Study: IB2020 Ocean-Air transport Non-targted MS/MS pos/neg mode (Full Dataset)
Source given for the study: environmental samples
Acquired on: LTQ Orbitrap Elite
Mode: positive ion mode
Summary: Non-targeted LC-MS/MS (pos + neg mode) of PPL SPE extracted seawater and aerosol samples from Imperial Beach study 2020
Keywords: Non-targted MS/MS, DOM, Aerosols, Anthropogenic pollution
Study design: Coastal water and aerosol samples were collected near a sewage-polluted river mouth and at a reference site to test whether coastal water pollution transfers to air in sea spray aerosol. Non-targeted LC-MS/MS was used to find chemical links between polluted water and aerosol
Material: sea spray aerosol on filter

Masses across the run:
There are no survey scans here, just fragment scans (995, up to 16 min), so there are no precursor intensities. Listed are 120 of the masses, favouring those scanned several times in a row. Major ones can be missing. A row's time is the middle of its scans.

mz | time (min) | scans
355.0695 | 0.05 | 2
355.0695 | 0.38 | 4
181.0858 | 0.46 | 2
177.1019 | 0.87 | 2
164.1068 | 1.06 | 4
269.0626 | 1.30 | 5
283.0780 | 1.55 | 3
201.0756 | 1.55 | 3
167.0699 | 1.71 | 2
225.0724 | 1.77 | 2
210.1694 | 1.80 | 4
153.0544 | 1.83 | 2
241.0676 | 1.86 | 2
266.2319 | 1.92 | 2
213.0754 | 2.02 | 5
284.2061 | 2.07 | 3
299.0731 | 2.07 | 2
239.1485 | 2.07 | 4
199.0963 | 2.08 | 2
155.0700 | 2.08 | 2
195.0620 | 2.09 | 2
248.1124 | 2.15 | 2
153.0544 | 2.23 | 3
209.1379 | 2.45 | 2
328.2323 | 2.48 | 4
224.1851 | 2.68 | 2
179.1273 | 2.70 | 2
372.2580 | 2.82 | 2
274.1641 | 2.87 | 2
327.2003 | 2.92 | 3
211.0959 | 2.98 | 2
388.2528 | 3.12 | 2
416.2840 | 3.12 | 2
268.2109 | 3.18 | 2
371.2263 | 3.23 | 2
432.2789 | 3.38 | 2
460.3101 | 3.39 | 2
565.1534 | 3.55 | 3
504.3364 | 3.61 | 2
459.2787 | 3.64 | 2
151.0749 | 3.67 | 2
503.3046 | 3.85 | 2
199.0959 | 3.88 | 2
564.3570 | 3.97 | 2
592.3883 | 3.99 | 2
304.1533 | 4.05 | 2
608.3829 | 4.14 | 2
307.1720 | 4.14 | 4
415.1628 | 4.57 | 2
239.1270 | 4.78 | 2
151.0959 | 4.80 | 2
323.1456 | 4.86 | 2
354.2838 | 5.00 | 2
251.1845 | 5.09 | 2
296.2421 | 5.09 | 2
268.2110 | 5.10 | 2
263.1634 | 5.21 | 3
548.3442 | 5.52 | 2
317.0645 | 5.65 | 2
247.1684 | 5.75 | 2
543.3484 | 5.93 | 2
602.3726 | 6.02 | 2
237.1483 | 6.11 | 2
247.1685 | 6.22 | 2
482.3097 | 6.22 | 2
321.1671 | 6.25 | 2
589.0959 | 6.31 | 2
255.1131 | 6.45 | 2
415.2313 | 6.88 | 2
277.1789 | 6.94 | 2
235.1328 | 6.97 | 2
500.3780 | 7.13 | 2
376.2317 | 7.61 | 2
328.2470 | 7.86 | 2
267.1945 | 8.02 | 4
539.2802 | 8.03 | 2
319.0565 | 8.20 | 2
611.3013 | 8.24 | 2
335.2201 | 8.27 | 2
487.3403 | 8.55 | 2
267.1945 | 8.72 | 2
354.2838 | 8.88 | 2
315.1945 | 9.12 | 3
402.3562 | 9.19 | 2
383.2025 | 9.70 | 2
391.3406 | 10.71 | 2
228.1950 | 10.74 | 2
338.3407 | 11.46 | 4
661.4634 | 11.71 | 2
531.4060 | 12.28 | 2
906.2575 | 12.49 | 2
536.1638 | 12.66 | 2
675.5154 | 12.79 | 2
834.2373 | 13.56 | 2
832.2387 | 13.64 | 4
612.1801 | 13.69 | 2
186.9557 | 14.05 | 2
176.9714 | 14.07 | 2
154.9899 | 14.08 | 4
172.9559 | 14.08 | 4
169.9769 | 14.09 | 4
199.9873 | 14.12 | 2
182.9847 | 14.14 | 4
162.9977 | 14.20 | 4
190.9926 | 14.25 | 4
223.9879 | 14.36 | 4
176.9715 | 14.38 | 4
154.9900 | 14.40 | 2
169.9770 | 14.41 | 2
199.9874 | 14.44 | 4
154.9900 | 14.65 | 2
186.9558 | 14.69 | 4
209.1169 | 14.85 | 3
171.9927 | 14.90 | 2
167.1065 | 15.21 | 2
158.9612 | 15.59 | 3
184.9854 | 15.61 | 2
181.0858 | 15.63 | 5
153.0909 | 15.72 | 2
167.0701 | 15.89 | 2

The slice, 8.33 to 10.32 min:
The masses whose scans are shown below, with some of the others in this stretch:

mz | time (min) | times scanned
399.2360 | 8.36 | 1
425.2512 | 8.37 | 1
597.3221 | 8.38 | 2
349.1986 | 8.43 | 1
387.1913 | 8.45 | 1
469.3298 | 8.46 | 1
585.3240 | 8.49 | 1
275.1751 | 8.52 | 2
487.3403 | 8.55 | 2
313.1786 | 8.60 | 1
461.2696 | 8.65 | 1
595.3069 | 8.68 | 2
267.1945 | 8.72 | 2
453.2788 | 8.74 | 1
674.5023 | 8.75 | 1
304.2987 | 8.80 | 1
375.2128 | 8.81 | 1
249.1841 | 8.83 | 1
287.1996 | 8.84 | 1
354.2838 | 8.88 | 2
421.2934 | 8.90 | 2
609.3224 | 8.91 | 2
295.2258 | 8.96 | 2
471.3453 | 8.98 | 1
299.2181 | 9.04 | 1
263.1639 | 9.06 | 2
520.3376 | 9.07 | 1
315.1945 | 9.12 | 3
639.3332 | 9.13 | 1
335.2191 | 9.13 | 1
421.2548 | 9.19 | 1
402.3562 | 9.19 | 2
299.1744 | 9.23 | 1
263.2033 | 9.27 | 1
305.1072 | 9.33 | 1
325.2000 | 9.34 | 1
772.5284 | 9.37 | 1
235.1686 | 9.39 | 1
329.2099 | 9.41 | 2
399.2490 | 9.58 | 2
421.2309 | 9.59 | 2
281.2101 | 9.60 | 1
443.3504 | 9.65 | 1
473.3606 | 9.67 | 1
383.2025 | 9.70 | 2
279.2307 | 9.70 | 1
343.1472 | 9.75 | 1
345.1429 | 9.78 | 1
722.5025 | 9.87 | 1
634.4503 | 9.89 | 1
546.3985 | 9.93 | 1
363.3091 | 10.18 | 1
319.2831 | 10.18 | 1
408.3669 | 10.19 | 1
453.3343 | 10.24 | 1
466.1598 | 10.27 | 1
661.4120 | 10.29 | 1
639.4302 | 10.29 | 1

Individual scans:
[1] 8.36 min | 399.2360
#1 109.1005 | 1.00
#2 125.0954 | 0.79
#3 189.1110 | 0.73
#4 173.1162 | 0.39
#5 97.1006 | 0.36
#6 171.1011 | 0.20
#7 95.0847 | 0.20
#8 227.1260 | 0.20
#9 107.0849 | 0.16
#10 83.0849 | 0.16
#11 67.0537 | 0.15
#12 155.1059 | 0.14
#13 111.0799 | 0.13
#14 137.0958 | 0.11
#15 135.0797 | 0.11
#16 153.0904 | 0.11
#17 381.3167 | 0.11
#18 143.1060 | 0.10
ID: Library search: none. Tentative formulas, best first: C21H35O7+ 0.81. If C21H35O7+: assigned product ions: 227.1260 C12H19O4+, 189.1110 C9H17O4+, 173.1162 C9H17O3+, 171.1011 C9H15O3+, 155.1059 C9H15O2+, 153.0904 C9H13O2+, 143.1060 C8H15O2+, 137.0958 C9H13O+, 135.0797 C9H11O+, 125.0954 C8H13O+, 111.0799 C7H11O+, 109.1005 C8H13+, 107.0849 C8H11+, 97.1006 C7H13+, 95.0847 C7H11+, 83.0849 C6H11+, 67.0537 C5H7+.

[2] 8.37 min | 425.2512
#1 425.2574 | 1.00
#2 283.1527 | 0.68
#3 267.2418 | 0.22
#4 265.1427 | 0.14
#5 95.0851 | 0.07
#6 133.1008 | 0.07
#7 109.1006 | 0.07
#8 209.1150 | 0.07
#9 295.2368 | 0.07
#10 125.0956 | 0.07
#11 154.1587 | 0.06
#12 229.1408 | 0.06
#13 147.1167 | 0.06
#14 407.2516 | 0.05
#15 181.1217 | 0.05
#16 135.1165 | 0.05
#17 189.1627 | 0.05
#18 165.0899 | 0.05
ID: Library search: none. No formula scored well. By mass alone: 154.1587 C10H20N+, 147.1167 C11H15+, 135.1165 C10H15+, 133.1008 C10H13+, 125.0956 C8H13O+, 109.1006 C8H13+, 95.0851 C7H11+.

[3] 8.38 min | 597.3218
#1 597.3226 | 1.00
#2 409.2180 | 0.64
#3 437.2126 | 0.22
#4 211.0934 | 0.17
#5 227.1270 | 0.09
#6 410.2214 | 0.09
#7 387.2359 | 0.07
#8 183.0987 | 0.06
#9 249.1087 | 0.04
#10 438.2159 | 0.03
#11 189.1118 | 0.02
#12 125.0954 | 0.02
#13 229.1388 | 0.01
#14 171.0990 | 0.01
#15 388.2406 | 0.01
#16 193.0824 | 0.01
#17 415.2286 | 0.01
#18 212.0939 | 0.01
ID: The ion is C29H50NaO11+. Estimated probability 0.98. Likely class: Glycerolipids.
Assigned peaks:
- 597.3226 C29H50NaO11+ (precursor)
- 437.2126 C21H34NaO8+
- 409.2180 C20H34NaO7+
- 387.2359 C20H35O7+
- 249.1087 C12H18NaO4+
- 227.1270 C12H19O4+
- 211.0934 C9H16NaO4+
- 183.0987 C8H16NaO3+

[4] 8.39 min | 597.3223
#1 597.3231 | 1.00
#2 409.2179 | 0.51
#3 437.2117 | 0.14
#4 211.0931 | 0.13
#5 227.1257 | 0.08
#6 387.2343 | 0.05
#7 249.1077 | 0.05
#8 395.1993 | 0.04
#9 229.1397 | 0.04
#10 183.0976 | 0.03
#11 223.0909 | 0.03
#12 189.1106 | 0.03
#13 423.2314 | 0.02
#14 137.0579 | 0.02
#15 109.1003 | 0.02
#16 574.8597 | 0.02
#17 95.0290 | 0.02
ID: Tentative composition C29H50NaO11+.
Assigned peaks:
- 597.3231 C29H50NaO11+ (precursor)
- 437.2117 C21H34NaO8+
- 409.2179 C20H34NaO7+
- 387.2343 C18H36NaO7+
- 229.1397 C10H22NaO4+
- 211.0931 C9H16NaO4+
- 189.1106 C9H17O4+
- 183.0976 C8H16NaO3+
- 109.1003 C8H13+

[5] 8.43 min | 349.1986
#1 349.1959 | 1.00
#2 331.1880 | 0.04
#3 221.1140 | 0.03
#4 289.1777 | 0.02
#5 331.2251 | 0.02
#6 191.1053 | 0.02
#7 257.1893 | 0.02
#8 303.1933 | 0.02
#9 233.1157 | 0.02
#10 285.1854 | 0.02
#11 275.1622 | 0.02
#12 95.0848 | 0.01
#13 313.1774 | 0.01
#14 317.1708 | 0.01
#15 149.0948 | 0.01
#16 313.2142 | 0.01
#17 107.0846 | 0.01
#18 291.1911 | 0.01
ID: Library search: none. No formula scored well. Neutral losses: H2O to 331.1880, 2 H2O to 313.1774, CH2O2 to 303.1933, C2H4O2 to 289.1777. By mass alone: 95.0848 C7H11+.

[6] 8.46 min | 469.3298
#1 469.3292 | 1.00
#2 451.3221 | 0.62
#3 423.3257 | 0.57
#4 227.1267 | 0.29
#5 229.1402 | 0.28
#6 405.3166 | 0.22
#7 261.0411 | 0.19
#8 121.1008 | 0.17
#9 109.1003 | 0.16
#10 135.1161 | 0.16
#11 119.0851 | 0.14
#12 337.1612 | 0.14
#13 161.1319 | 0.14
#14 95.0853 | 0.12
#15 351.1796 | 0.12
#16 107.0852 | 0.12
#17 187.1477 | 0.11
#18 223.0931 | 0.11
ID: The ion is C30H45O4+. Estimated probability 0.95.
Assigned peaks:
- 469.3292 C30H45O4+ (precursor)
- 227.1267 C12H19O4+
- 187.1477 C14H19+
- 161.1319 C12H17+
- 135.1161 C10H15+
- 121.1008 C9H13+
- 119.0851 C9H11+
- 109.1003 C8H13+
- 107.0852 C8H11+
- 95.0853 C7H11+

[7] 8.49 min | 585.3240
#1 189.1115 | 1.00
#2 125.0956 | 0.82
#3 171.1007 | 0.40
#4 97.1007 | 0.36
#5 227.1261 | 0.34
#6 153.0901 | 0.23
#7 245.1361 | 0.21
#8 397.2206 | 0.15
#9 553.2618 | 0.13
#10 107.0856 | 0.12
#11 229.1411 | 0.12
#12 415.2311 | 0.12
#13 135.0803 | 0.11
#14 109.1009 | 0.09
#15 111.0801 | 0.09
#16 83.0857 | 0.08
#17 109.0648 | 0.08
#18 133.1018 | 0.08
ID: Tentative composition C30H49O11+.
Assigned peaks:
- 415.2311 C21H35O8+
- 397.2206 C21H33O7+
- 227.1261 C12H19O4+
- 189.1115 C9H17O4+
- 171.1007 C9H15O3+
- 153.0901 C9H13O2+
- 135.0803 C9H11O+
- 125.0956 C8H13O+
- 111.0801 C7H11O+
- 109.1009 C8H13+
- 109.0648 C7H9O+
- 107.0856 C8H11+
- 97.1007 C7H13+
- 83.0857 C6H11+

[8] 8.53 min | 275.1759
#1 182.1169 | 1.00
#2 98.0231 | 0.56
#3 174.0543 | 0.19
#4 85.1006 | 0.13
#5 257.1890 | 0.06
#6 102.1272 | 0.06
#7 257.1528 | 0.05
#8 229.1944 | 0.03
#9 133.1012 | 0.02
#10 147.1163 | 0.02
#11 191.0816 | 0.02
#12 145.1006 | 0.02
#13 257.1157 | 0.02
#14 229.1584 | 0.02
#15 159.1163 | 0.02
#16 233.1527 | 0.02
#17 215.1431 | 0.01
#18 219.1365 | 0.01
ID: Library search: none. No formula scored well. By mass alone: 102.1272 C6H16N+, 98.0231 C4H4NO2+, 85.1006 C6H13+.

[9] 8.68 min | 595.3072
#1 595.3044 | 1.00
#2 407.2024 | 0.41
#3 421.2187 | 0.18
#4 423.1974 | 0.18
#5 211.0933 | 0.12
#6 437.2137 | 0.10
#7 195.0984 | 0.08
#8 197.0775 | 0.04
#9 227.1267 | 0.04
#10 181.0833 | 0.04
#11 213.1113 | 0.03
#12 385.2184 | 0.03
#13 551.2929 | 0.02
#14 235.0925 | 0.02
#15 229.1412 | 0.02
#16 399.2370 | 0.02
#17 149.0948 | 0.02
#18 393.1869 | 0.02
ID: Tentative composition C29H48NaO11+. Estimated probability 0.63.
Assigned peaks:
- 595.3044 C29H48NaO11+ (precursor)
- 437.2137 C21H34NaO8+
- 423.1974 C20H32NaO8+
- 421.2187 C21H34NaO7+
- 407.2024 C20H32NaO7+
- 399.2370 C21H35O7+
- 393.1869 C19H30NaO7+
- 385.2184 C18H34NaO7+
- 235.0925 C11H16NaO4+
- 227.1267 C12H19O4+
- 213.1113 C11H17O4+
- 211.0933 C9H16NaO4+
- 197.0775 C8H14NaO4+
- 195.0984 C9H16NaO3+
- 181.0833 C8H14NaO3+
- 149.0948 C10H13O+

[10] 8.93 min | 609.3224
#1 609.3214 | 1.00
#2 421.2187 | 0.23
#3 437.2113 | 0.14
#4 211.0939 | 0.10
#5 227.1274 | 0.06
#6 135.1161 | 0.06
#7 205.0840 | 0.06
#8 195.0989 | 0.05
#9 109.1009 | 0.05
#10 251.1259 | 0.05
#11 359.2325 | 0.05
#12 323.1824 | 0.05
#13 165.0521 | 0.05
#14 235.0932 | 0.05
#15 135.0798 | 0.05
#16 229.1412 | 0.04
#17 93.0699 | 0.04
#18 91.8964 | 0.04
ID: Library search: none. No formula scored well. By mass alone: 135.1161 C10H15+, 135.0798 C9H11O+, 109.1009 C8H13+, 93.0699 C7H9+.

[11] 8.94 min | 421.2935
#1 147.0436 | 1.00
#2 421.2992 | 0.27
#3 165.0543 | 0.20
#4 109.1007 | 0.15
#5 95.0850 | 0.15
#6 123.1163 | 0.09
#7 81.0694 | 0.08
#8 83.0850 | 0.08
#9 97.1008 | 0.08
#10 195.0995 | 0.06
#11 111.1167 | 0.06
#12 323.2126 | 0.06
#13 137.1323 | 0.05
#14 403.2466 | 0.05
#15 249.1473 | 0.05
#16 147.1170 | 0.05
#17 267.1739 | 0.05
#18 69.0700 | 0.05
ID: Tentative composition C25H41O5+. Estimated probability 0.70.
Assigned peaks:
- 249.1473 C15H21O3+
- 165.0543 C9H9O3+
- 147.1170 C11H15+
- 147.0436 C9H7O2+
- 137.1323 C10H17+
- 123.1163 C9H15+
- 111.1167 C8H15+
- 109.1007 C8H13+
- 97.1008 C7H13+
- 95.0850 C7H11+
- 83.0850 C6H11+
- 81.0694 C6H9+
- 69.0700 C5H9+

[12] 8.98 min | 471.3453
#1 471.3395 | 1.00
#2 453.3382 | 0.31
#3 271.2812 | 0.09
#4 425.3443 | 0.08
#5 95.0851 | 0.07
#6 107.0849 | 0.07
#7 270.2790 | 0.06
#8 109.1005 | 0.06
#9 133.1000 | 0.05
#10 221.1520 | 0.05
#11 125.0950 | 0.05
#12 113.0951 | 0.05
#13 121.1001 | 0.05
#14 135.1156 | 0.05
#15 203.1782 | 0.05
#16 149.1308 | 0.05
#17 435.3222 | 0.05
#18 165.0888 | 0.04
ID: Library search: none. No formula scored well. By mass alone: 109.1005 C8H13+, 107.0849 C8H11+, 95.0851 C7H11+.

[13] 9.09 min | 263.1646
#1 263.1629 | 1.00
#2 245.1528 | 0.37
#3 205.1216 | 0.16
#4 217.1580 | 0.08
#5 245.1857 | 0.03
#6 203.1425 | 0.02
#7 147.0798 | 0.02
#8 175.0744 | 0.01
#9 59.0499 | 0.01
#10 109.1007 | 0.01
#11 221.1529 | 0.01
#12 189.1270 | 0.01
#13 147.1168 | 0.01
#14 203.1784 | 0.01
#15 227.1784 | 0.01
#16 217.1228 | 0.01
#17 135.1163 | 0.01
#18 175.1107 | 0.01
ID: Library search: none. No formula scored well. Neutral losses: H2O to 245.1528, CH2O2 to 217.1580.

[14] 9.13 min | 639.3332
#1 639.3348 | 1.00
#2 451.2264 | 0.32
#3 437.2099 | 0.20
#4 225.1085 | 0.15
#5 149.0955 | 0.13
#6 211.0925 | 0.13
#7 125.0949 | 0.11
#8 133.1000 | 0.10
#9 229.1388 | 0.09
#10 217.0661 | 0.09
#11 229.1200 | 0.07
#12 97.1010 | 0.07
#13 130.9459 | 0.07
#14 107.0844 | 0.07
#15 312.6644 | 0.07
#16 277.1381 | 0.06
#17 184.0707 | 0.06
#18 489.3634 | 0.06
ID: The ion is C31H52NaO12+. This scan alone may not settle the call.

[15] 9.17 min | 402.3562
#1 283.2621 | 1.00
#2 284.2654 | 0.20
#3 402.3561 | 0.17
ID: [M]+ of C23H48NO4; probably 2-hexadecanoyloxyethyl-bis(2-hydroxyethyl)-methylazanium, CCCCCCCCCCCCCCCC(=O)OCC[N+](C)(CCO)CCO or a near isomer. Estimated probability 0.70.
Assigned peaks:
- 402.3561 C23H48NO4+ (precursor)
- 283.2621 C18H35O2+

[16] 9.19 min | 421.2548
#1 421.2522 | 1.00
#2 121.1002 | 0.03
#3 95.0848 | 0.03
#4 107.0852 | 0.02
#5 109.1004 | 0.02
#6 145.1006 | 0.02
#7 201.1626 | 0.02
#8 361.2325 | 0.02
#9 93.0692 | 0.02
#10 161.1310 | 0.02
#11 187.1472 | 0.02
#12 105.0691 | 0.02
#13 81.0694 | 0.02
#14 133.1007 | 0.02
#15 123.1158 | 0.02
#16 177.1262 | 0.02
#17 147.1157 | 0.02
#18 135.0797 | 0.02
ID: Tentative composition C22H38NaO6+. This scan alone may not settle the call. Estimated probability 0.77.
Assigned peaks:
- 421.2522 C22H38NaO6+ (precursor)
- 361.2325 C20H34NaO4+ (loss of C2H4O2)
- 201.1626 C15H21+
- 187.1472 C14H19+
- 177.1262 C12H17O+
- 161.1310 C12H17+
- 147.1157 C11H15+
- 145.1006 C11H13+
- 135.0797 C9H11O+
- 133.1007 C10H13+
- 123.1158 C9H15+
- 121.1002 C9H13+
- 109.1004 C8H13+
- 107.0852 C8H11+
- 105.0691 C8H9+
- 95.0848 C7H11+
- 93.0692 C7H9+
- 81.0694 C6H9+

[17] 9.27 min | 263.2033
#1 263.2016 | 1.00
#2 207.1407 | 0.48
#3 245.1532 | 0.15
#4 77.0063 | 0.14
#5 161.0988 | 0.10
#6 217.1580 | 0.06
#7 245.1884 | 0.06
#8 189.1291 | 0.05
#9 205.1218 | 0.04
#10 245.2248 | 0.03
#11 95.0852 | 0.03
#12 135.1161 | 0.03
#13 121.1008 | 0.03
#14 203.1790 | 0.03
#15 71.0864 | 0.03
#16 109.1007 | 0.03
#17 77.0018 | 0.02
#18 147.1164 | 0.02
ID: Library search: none. No formula scored well. Neutral losses: C4H8 to 207.1407.

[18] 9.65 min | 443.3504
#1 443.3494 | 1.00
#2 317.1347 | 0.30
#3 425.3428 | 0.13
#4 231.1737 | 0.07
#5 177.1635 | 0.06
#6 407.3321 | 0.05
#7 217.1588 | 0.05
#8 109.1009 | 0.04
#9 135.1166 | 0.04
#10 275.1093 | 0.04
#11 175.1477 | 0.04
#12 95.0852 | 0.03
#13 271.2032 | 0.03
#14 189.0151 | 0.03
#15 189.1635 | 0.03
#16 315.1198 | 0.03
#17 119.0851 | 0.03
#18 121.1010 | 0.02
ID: Ion C29H47O3+, likely [M+H]+ of C29H46O3; structure open.

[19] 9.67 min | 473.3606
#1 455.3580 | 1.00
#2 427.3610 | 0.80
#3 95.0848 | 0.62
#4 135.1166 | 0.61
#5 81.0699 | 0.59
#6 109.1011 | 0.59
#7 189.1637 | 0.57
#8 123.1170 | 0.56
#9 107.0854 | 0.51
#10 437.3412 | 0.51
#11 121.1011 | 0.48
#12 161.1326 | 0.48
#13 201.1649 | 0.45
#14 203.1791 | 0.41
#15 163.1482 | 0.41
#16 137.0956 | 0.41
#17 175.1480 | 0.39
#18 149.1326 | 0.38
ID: Ion C30H49O4+, likely [M+H]+ of C30H48O4; structure open. Estimated probability 0.86.
Assigned peaks:
- 203.1791 C15H23+
- 189.1637 C14H21+
- 175.1480 C13H19+
- 163.1482 C12H19+
- 161.1326 C12H17+
- 149.1326 C11H17+
- 137.0956 C9H13O+
- 135.1166 C10H15+
- 123.1170 C9H15+
- 121.1011 C9H13+
- 109.1011 C8H13+
- 107.0854 C8H11+
- 95.0848 C7H11+
- 81.0699 C6H9+
Ranked candidates for C30H48O4 [M+H]+:
- Hederagenin, CC1(C)CCC2(C(=O)O)CCC3(C)C(=CCC4C5(C)CCC(O)C(C)(CO)C5CCC43C)C2C1 (0.48)
- Salaspermic acid, CC1C2(O)CCC3C4(C)CCC5(C)C6CC(C)(C(=O)O)CCC6(C)CCC5(C)C4CCC13CO2 (0.14)
- Maslinic acid, CC1(C)CCC2(C(=O)O)CCC3(C)C(=CCC4C5(C)CC(O)C(O)C(C)(C)C5CCC43C)C2C1 (0.11)
- Triptotriterpenic acid A, CC1(C(=O)O)CC(O)C2(C)CCC3(C)C(=CCC4C5(C)CCC(O)C(C)(C)C5CCC43C)C2C1 (0.07)
- Corosolic acid, CC1CCC2(C(=O)O)CCC3(C)C(=CCC4C5(C)CC(O)C(O)C(C)(C)C5CCC43C)C2C1C (0.05)
- none of these (0.15)

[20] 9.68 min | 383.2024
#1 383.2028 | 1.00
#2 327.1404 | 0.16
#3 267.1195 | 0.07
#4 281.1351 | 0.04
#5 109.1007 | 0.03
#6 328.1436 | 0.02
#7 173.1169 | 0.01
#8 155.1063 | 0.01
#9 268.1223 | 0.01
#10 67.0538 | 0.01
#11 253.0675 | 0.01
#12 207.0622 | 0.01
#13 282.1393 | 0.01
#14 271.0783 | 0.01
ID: Likely Tributyl citrate, CCCCOC(=O)CC(O)(CC(=O)OCCCC)C(=O)OCCCC (C18H32O7, [M+Na]+). Estimated probability 0.86. Likely class: Carboxylic acids and derivatives.
Assigned peaks:
- 383.2028 C18H32NaO7+ (precursor)
- 327.1404 C14H24NaO7+ (loss of C4H8)
- 281.1351 C13H22NaO5+
- 267.1195 C12H20NaO5+
- 173.1169 C9H17O3+
- 155.1063 C9H15O2+
- 109.1007 C8H13+
Ranked candidates for C18H32O7 [M+Na]+:
- Tributyl citrate, CCCCOC(=O)CC(O)(CC(=O)OCCCC)C(=O)OCCCC (0.86)
- tris(2-methylpropyl) 2-hydroxypropane-1,2,3-tricarboxylate, CC(C)COC(=O)CC(O)(CC(=O)OCC(C)C)C(=O)OCC(C)C (0.06)
- none of these (0.08)

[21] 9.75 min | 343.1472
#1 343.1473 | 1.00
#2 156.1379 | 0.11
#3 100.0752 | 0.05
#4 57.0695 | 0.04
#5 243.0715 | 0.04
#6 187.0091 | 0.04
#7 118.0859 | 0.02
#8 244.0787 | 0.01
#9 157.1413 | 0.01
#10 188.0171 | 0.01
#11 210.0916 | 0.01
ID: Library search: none. No formula scored well. By mass alone: 156.1379 C9H18NO+, 118.0859 C5H12NO2+, 100.0752 C5H10NO+, 57.0695 C4H9+.

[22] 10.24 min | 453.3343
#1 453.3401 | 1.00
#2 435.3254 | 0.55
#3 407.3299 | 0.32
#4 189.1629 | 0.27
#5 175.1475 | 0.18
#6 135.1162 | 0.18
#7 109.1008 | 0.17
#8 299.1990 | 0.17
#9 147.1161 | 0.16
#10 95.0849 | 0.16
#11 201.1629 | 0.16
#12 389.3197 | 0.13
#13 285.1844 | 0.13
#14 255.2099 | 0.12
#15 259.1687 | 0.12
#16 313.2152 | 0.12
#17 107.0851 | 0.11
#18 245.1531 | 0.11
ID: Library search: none. No formula scored well. Neutral losses: CH2O2 to 407.3299. By mass alone: 147.1161 C11H15+, 135.1162 C10H15+, 109.1008 C8H13+, 107.0851 C8H11+, 95.0849 C7H11+.

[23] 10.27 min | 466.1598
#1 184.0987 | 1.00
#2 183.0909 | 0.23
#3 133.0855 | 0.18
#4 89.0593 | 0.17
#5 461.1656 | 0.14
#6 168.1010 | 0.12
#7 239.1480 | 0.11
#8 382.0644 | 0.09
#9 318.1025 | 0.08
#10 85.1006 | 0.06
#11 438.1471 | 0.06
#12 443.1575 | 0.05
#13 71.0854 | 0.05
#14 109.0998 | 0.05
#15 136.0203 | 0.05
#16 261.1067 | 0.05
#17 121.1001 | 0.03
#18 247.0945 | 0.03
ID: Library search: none. No formula scored well. By mass alone: 133.0855 C6H13O3+, 89.0593 C4H9O2+, 85.1006 C6H13+.

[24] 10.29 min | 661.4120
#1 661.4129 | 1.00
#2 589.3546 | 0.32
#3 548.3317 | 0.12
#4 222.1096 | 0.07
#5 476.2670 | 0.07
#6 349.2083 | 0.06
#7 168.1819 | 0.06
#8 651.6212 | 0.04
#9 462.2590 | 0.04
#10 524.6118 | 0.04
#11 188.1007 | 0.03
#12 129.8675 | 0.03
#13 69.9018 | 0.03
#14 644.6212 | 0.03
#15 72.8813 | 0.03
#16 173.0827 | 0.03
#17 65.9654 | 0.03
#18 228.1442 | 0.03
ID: Ion C33H58N4NaO8+, likely [M+Na]+ of C33H58N4O8; structure open. Estimated probability 0.87. Likely class: Peptidomimetics. This scan alone may not settle the call.
Assigned peaks:
- 661.4129 C33H58N4NaO8+ (precursor)
- 589.3546 C29H50N4NaO7+ (loss of C4H8O)
- 462.2590 C24H36N3O6+
- 349.2083 C17H30N2NaO4+
- 222.1096 C10H17NNaO3+
- 188.1007 C5H15N3NaO3+
Ranked candidates for C33H58N4O8 [M+Na]+:
- CC(C)CC1NC(=O)C(C(C)C)NC(=O)CC(C)COC(=O)C(CC(C)C)N(C)C(=O)C(C(C)C)NC(=O)C(C(C)C)OC1=O (0.12)
- Sporidesmolide-I, CC(C)CC1N=C(O)C(C(C)C)N=C(O)C(C(C)C)OC(=O)C(CC(C)C)N(C)C(=O)C(C(C)C)N=C(O)C(C(C)C)OC1=O (0.04)
- none of these (0.84)

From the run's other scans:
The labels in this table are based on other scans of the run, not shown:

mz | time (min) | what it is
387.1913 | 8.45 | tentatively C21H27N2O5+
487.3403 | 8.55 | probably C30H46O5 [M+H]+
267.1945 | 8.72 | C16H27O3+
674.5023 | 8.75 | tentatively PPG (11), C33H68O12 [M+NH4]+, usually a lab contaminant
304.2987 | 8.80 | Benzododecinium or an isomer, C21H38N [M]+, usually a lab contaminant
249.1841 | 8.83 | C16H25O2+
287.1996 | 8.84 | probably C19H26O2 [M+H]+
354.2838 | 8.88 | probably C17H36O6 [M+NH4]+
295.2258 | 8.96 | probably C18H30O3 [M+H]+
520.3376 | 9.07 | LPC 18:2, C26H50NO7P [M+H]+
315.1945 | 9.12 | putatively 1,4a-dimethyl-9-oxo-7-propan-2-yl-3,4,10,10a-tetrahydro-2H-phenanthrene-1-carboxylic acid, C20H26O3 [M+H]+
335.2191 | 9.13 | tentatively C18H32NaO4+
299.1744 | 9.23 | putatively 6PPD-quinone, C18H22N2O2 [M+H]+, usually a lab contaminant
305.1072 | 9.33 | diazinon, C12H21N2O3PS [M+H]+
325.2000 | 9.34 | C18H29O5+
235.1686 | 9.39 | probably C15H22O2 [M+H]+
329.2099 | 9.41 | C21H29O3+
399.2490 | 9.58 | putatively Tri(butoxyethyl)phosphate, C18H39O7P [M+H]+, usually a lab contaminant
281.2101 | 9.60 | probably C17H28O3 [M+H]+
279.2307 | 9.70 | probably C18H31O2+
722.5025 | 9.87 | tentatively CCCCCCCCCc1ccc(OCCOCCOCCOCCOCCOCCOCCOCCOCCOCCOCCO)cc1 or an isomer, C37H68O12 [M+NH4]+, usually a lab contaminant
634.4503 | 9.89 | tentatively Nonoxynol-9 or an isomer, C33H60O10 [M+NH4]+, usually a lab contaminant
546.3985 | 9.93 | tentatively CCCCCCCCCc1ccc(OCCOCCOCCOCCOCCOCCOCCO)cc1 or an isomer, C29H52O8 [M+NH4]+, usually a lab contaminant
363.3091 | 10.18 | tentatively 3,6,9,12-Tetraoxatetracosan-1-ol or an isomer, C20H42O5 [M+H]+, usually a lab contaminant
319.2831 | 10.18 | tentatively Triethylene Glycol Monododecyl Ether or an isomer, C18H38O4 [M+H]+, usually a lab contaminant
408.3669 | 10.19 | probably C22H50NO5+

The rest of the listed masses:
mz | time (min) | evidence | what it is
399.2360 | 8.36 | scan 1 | unknown
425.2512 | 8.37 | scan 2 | unknown
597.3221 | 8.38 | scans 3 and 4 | C29H50NaO11+
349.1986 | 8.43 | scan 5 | unknown
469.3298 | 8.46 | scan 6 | C30H45O4+
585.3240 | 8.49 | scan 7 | tentatively C30H49O11+
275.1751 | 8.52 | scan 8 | unknown
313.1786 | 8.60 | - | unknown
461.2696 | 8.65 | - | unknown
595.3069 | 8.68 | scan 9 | tentatively C29H48NaO11+
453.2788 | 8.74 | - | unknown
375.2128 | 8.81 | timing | probably [M+K]+ of the molecule that gives 354.2838 (C17H36O6)
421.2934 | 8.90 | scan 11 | tentatively C25H41O5+
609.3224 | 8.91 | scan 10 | unknown
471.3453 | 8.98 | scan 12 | unknown
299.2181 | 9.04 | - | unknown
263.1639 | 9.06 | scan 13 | unknown
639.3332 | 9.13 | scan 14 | probably C31H52NaO12+
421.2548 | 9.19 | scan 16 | tentatively C22H38NaO6+
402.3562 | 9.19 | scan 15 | likely 2-hexadecanoyloxyethyl-bis(2-hydroxyethyl)-methylazanium or an isomer, C23H48NO4 [M]+, usually a lab contaminant
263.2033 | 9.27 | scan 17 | unknown
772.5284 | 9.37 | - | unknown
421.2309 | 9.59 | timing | probably [M+Na]+ of the molecule that gives 399.2490 (putatively Tri(butoxyethyl)phosphate), usually a lab contaminant
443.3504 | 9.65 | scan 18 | probably C29H46O3 [M+H]+
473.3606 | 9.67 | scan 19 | probably C30H48O4 [M+H]+
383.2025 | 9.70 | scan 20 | likely Tributyl citrate, C18H32O7 [M+Na]+, usually a lab contaminant
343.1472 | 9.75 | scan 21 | unknown
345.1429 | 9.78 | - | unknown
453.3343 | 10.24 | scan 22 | unknown
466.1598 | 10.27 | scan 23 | unknown
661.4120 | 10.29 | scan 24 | probably C33H58N4O8 [M+Na]+
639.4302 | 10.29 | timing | probably [M+H]+ of the molecule that gives 661.4120 (C33H58N4O8)

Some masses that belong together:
- At 8.88 min, 2 masses probably come from one molecule, C17H36O6: 354.2838 [M+NH4]+ and 375.2128 [M+K]+.
- At 9.58 min, 2 masses probably come from one molecule, putatively Tri(butoxyethyl)phosphate (C18H39O7P), usually a lab contaminant: 399.2490 [M+H]+ and 421.2309 [M+Na]+.
- At 10.29 min, 2 masses probably come from one molecule, C33H58N4O8: 661.4120 [M+Na]+ and 639.4302 [M+H]+.